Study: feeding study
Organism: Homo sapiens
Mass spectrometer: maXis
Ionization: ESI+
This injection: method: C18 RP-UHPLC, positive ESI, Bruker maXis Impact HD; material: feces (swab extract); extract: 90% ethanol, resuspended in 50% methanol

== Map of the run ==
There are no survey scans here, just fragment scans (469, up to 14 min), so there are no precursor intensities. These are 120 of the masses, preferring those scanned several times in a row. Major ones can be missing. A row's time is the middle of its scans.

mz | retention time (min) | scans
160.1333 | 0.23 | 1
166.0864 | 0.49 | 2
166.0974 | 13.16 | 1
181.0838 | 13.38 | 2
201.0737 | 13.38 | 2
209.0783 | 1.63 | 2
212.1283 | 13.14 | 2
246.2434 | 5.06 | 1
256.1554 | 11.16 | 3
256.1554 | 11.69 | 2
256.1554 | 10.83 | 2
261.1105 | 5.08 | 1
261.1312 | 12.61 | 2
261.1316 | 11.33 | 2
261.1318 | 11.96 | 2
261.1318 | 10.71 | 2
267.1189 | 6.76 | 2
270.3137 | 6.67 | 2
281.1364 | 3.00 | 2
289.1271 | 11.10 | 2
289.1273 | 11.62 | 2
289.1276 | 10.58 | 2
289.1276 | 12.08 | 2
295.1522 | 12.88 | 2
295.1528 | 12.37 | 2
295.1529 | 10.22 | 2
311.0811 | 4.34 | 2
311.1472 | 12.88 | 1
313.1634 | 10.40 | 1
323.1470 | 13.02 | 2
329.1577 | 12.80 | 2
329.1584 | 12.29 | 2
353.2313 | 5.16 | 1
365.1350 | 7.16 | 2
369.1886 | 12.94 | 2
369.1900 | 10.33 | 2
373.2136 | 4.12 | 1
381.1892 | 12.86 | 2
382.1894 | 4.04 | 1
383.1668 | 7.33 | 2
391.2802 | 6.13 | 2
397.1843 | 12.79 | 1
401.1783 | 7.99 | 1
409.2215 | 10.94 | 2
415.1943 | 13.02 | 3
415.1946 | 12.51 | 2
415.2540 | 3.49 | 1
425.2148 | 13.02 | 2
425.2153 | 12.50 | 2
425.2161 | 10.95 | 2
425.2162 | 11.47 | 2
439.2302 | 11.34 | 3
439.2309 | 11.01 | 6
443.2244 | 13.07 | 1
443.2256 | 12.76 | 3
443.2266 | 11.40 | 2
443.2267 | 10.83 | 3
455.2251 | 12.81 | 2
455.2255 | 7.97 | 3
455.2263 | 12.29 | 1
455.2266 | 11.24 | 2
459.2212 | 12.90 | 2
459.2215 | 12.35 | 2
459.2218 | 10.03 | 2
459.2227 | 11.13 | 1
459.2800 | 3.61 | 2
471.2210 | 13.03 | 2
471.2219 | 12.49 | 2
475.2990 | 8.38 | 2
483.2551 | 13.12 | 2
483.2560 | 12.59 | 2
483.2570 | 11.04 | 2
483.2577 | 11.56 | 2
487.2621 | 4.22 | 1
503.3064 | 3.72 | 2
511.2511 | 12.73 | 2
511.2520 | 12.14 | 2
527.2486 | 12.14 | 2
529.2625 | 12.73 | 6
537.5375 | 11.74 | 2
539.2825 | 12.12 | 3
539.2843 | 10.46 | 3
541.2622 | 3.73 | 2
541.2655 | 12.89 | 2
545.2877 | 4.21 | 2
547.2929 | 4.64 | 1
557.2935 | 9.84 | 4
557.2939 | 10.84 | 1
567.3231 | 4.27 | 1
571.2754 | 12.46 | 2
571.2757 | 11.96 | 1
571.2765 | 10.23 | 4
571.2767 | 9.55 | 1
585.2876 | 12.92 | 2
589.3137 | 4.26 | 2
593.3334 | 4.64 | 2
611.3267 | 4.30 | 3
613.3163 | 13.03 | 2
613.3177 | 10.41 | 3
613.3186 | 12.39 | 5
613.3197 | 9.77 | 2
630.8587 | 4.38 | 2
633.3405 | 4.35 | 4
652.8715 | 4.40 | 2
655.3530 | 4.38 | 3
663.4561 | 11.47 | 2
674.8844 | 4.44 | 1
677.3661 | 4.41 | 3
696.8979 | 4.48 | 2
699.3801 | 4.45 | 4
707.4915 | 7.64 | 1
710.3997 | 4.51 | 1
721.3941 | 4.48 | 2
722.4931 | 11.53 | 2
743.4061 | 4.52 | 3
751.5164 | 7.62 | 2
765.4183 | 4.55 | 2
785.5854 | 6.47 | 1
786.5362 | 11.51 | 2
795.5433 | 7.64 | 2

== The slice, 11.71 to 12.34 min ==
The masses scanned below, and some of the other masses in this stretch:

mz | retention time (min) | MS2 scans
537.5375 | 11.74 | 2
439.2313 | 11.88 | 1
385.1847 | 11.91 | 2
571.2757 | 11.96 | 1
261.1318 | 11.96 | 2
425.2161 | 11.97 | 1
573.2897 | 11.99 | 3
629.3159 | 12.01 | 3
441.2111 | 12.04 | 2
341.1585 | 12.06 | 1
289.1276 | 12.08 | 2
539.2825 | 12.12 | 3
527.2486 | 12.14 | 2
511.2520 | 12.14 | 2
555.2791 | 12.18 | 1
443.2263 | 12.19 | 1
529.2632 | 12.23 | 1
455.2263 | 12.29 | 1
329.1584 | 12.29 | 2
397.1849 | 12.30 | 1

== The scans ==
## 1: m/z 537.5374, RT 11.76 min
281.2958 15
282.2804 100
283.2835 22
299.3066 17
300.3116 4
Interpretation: [M+H]+ of C34H68N2O2; a weak lead is N-[2-(hexadecanoylamino)ethyl]hexadecanamide, CCCCCCCCCCCCCCCC(=O)NCCNC(=O)CCCCCCCCCCCCCCC or something close to it. Estimated probability 0.68.
Peak formulas, by exact mass:
m/z 281.2958 C18H37N2+
m/z 282.2804 C18H36NO+
m/z 299.3066 C18H39N2O+

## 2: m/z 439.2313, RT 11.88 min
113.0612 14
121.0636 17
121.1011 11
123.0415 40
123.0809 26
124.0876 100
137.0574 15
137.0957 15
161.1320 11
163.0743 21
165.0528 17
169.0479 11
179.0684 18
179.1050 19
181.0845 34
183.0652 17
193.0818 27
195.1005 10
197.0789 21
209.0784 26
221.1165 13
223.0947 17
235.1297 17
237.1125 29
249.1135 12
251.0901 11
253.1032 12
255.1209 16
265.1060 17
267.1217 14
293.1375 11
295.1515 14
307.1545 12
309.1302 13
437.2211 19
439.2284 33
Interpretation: By mass alone: 113.0612 C6H9O2+. Ranked ion formulas (unconfirmed): C21H36NaO8+, score 0.19.

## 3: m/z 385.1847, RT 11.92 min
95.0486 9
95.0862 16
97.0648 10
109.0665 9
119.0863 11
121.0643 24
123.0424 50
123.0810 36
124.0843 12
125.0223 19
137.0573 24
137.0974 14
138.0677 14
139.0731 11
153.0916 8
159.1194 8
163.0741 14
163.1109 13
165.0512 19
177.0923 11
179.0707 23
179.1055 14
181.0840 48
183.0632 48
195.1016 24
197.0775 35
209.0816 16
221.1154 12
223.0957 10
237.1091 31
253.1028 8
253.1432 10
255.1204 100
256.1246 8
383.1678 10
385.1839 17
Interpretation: Mass differences fit C5H8O4 to 253.1432. By mass alone: 137.0974 C9H13O+, 95.0862 C7H11+. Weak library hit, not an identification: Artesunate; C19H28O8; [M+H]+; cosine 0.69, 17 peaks.

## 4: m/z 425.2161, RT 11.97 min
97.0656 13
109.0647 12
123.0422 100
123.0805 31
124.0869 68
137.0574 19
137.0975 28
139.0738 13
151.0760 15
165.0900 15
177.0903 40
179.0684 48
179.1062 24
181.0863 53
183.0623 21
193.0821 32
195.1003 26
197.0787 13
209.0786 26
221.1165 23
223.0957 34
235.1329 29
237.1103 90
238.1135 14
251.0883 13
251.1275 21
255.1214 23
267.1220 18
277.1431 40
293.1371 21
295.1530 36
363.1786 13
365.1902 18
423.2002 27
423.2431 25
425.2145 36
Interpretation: Ion C20H34NaO8+, likely [M+Na]+ of C20H34O8; structure open. A better scan would help confirm this. Estimated probability 0.84.
Peak formulas, by exact mass:
m/z 97.0656 C6H9O+
m/z 109.0647 C7H9O+
m/z 137.0975 C9H13O+
m/z 151.0760 C9H11O2+
m/z 179.1062 C11H15O2+
m/z 193.0821 C9H14NaO3+
m/z 251.0883 C11H16NaO5+
m/z 277.1431 C14H22NaO4+
m/z 293.1371 C14H22NaO5+
m/z 365.1902 C18H30NaO6+ loss of C2H4O2
m/z 425.2145 C20H34NaO8+ (precursor)

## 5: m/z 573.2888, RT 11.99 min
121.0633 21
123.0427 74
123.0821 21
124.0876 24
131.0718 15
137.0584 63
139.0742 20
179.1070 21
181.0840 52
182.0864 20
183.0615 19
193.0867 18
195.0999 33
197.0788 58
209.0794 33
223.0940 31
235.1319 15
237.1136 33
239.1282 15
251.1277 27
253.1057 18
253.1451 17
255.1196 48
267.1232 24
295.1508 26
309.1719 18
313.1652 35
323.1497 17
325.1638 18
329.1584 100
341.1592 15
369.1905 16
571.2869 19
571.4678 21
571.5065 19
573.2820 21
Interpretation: Ranked ion formulas (unconfirmed): C32H45O7S+, score 0.15; C26H46NaO12+, score 0.13.

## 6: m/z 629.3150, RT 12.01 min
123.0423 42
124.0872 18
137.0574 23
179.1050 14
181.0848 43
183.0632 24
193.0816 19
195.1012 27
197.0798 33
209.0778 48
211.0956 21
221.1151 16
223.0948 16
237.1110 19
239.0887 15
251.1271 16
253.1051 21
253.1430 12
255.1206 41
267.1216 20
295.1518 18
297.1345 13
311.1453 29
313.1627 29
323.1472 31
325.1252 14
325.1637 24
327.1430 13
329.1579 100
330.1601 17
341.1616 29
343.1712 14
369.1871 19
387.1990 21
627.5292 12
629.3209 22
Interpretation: Ranked ion formulas (unconfirmed): C29H50NaO13+, score 0.12.

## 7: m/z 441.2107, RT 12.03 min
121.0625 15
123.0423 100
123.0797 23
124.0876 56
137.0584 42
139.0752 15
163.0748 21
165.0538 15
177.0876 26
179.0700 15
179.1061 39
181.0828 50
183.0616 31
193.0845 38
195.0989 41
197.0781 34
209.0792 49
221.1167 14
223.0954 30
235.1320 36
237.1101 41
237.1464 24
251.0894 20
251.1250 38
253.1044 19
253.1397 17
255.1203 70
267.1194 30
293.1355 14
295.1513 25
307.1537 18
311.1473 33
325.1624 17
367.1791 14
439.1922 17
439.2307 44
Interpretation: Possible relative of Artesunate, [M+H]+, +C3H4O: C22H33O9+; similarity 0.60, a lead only.

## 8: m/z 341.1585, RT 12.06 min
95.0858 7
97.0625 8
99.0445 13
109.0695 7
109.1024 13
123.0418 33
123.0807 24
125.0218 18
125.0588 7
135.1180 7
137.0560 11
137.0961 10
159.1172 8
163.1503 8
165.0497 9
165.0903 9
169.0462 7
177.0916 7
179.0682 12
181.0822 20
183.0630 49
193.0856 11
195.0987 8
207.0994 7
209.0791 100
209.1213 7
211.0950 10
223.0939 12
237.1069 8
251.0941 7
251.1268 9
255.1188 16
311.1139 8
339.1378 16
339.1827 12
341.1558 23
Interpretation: Best ion formula, uncertain: C17H25O7+. Estimated probability 0.56.
Peak formulas, by exact mass:
m/z 95.0858 C7H11+
m/z 99.0445 C5H7O2+
m/z 109.1024 C8H13+
m/z 125.0218 C6H5O3+
m/z 125.0588 C7H9O2+
m/z 135.1180 C10H15+
m/z 137.0961 C9H13O+
m/z 159.1172 C12H15+
m/z 165.0903 C10H13O2+
m/z 177.0916 C11H13O2+
m/z 193.0856 C11H13O3+
m/z 207.0994 C12H15O3+
m/z 211.0950 C11H15O4+
m/z 251.1268 C14H19O4+ loss of C3H6O3
m/z 311.1139 C15H19O7+ loss of C2H6
m/z 341.1558 C17H25O7+ (precursor)
Chance of each structure for C17H24O7 [M+H]+:
17% O=Cc1ccc2c(c1)OCCOCCOCCOCCOCCO2
83% other

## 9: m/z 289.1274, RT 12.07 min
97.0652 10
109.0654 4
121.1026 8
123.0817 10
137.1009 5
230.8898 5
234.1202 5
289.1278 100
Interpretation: [M+Na]+ of C12H18N4O3; best candidate, uncertain: 8-Methoxymethyl-3-isobutyl-1-methylxanthine, COCc1nc2c(=O)n(C)c(=O)n(CC(C)C)c2[nH]1. A better scan would help confirm this. Estimated probability 0.59.
Peak formulas, by exact mass:
m/z 97.0652 C6H9O+
m/z 109.0654 C7H9O+
m/z 121.1026 C9H13+
m/z 234.1202 C10H17N3NaO2+ loss of C2HNO
m/z 289.1278 C12H18N4NaO3+ (precursor)
Chance of each structure for C12H18N4O3 [M+Na]+:
59% 8-Methoxymethyl-3-isobutyl-1-methylxanthine, COCc1nc2c(=O)n(C)c(=O)n(CC(C)C)c2[nH]1
41% other

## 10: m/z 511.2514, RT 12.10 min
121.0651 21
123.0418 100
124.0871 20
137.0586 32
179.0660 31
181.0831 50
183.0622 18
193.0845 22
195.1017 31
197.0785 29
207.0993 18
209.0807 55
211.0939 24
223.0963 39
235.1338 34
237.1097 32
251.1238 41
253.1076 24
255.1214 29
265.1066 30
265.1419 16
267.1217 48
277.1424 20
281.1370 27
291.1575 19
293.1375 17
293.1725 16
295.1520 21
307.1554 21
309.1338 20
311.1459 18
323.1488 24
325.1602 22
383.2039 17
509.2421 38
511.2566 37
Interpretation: Ranked ion formulas (unconfirmed): C24H40NaO10+, score 0.10.

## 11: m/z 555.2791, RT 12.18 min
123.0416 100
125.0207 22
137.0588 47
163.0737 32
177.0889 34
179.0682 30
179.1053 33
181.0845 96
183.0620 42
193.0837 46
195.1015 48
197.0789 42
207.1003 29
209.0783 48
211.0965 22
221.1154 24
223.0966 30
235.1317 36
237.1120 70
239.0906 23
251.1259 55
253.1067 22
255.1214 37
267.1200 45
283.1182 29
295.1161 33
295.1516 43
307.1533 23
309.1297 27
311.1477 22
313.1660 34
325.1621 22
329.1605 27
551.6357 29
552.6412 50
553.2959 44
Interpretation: Ranked ion formulas (unconfirmed): C26H44NaO11+, score 0.08.

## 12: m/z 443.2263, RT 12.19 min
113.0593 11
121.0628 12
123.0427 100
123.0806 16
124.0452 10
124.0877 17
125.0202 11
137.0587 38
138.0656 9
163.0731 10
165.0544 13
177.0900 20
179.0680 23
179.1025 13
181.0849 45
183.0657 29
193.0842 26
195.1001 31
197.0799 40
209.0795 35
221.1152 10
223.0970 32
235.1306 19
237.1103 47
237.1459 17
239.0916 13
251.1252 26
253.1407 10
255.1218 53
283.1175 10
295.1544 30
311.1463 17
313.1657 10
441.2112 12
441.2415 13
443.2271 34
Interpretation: Best ion formula, uncertain: C20H36NaO9+. A better scan would help confirm this. Estimated probability 0.72.
Peak formulas, by exact mass:
m/z 113.0593 C6H9O2+
m/z 121.0628 C6H10NaO+
m/z 125.0202 C4H6NaO3+
m/z 163.0731 C8H12NaO2+
m/z 165.0544 C9H9O3+
m/z 179.1025 C9H16NaO2+
m/z 223.0970 C12H15O4+
m/z 239.0916 C12H15O5+
m/z 251.1252 C12H20NaO4+
m/z 283.1175 C12H20NaO6+
m/z 311.1463 C14H24NaO6+
m/z 313.1657 C16H25O6+
m/z 443.2271 C20H36NaO9+ (precursor)

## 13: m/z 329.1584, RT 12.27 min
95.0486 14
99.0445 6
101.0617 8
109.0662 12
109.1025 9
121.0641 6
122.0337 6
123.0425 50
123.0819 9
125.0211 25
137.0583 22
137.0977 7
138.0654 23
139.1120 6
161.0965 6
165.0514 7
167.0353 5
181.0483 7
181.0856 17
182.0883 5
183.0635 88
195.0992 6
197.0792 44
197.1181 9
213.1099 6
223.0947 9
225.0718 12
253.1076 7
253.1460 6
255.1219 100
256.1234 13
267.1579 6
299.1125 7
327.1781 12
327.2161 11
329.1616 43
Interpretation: By mass alone: 137.0977 C9H13O+, 109.1025 C8H13+, 109.0662 C7H9O+. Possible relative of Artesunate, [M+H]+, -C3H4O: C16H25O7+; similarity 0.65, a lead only.

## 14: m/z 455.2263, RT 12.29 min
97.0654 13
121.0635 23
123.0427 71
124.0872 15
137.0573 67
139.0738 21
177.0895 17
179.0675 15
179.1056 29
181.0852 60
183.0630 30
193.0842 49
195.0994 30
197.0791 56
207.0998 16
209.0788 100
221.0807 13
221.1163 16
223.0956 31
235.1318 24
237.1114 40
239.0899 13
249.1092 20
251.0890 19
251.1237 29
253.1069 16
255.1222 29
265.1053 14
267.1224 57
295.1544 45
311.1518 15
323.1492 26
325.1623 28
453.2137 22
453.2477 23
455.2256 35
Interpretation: Ion C21H36NaO9+, likely [M+Na]+ of C21H36O9; structure open. A better scan would help confirm this. Estimated probability 0.78.
Peak formulas, by exact mass:
m/z 97.0654 C6H9O+
m/z 221.0807 C12H13O4+
m/z 249.1092 C12H18NaO4+
m/z 251.0890 C11H16NaO5+
m/z 251.1237 C12H20NaO4+
m/z 265.1053 C12H18NaO5+
m/z 311.1518 C16H23O6+
m/z 323.1492 C15H24NaO6+
m/z 455.2256 C21H36NaO9+ (precursor)

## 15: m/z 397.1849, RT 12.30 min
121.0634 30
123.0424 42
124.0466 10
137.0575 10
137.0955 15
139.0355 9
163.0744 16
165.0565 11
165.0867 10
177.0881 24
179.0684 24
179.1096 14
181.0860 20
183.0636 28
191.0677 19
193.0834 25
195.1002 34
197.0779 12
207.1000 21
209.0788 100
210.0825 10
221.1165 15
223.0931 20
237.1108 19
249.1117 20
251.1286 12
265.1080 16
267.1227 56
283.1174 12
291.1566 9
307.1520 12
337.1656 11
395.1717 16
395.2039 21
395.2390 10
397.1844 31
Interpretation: Ion C18H30NaO8+, likely [M+Na]+ of C18H30O8; structure open. A better scan would help confirm this. Estimated probability 0.81.
Peak formulas, by exact mass:
m/z 137.0955 C9H13O+
m/z 139.0355 C5H8NaO3+
m/z 177.0881 C9H14NaO2+
m/z 191.0677 C9H12NaO3+
m/z 193.0834 C9H14NaO3+
m/z 223.0931 C10H16NaO4+
m/z 249.1117 C12H18NaO4+
m/z 251.1286 C14H19O4+
m/z 397.1844 C18H30NaO8+ (precursor)

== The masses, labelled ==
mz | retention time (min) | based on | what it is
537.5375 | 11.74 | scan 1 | tentatively N-[2-(hexadecanoylamino)ethyl]hexadecanamide or an isomer, C34H68N2O2 [M+H]+, usually a lab contaminant
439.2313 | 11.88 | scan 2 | not assigned
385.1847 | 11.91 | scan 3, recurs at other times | not assigned (perhaps background, or a peak's tail)
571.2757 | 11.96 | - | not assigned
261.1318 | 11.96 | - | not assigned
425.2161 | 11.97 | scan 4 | probably C20H34O8 [M+Na]+
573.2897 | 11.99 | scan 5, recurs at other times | not assigned (perhaps background, or a peak's tail)
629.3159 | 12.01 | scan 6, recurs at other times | not assigned (perhaps background, or a peak's tail)
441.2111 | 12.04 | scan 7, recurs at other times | not assigned (perhaps background, or a peak's tail)
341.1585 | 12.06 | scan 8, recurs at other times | tentatively C17H25O7+ (perhaps background, or a peak's tail)
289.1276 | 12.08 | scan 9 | tentatively 8-Methoxymethyl-3-isobutyl-1-methylxanthine, C12H18N4O3 [M+Na]+
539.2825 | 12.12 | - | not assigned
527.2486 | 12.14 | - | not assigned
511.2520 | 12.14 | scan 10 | not assigned
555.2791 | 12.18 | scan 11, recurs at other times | not assigned (perhaps background, or a peak's tail)
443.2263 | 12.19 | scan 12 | tentatively C20H36NaO9+
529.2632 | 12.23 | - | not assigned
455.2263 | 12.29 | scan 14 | probably C21H36O9 [M+Na]+
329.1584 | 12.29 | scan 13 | not assigned
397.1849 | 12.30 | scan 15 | probably C18H30O8 [M+Na]+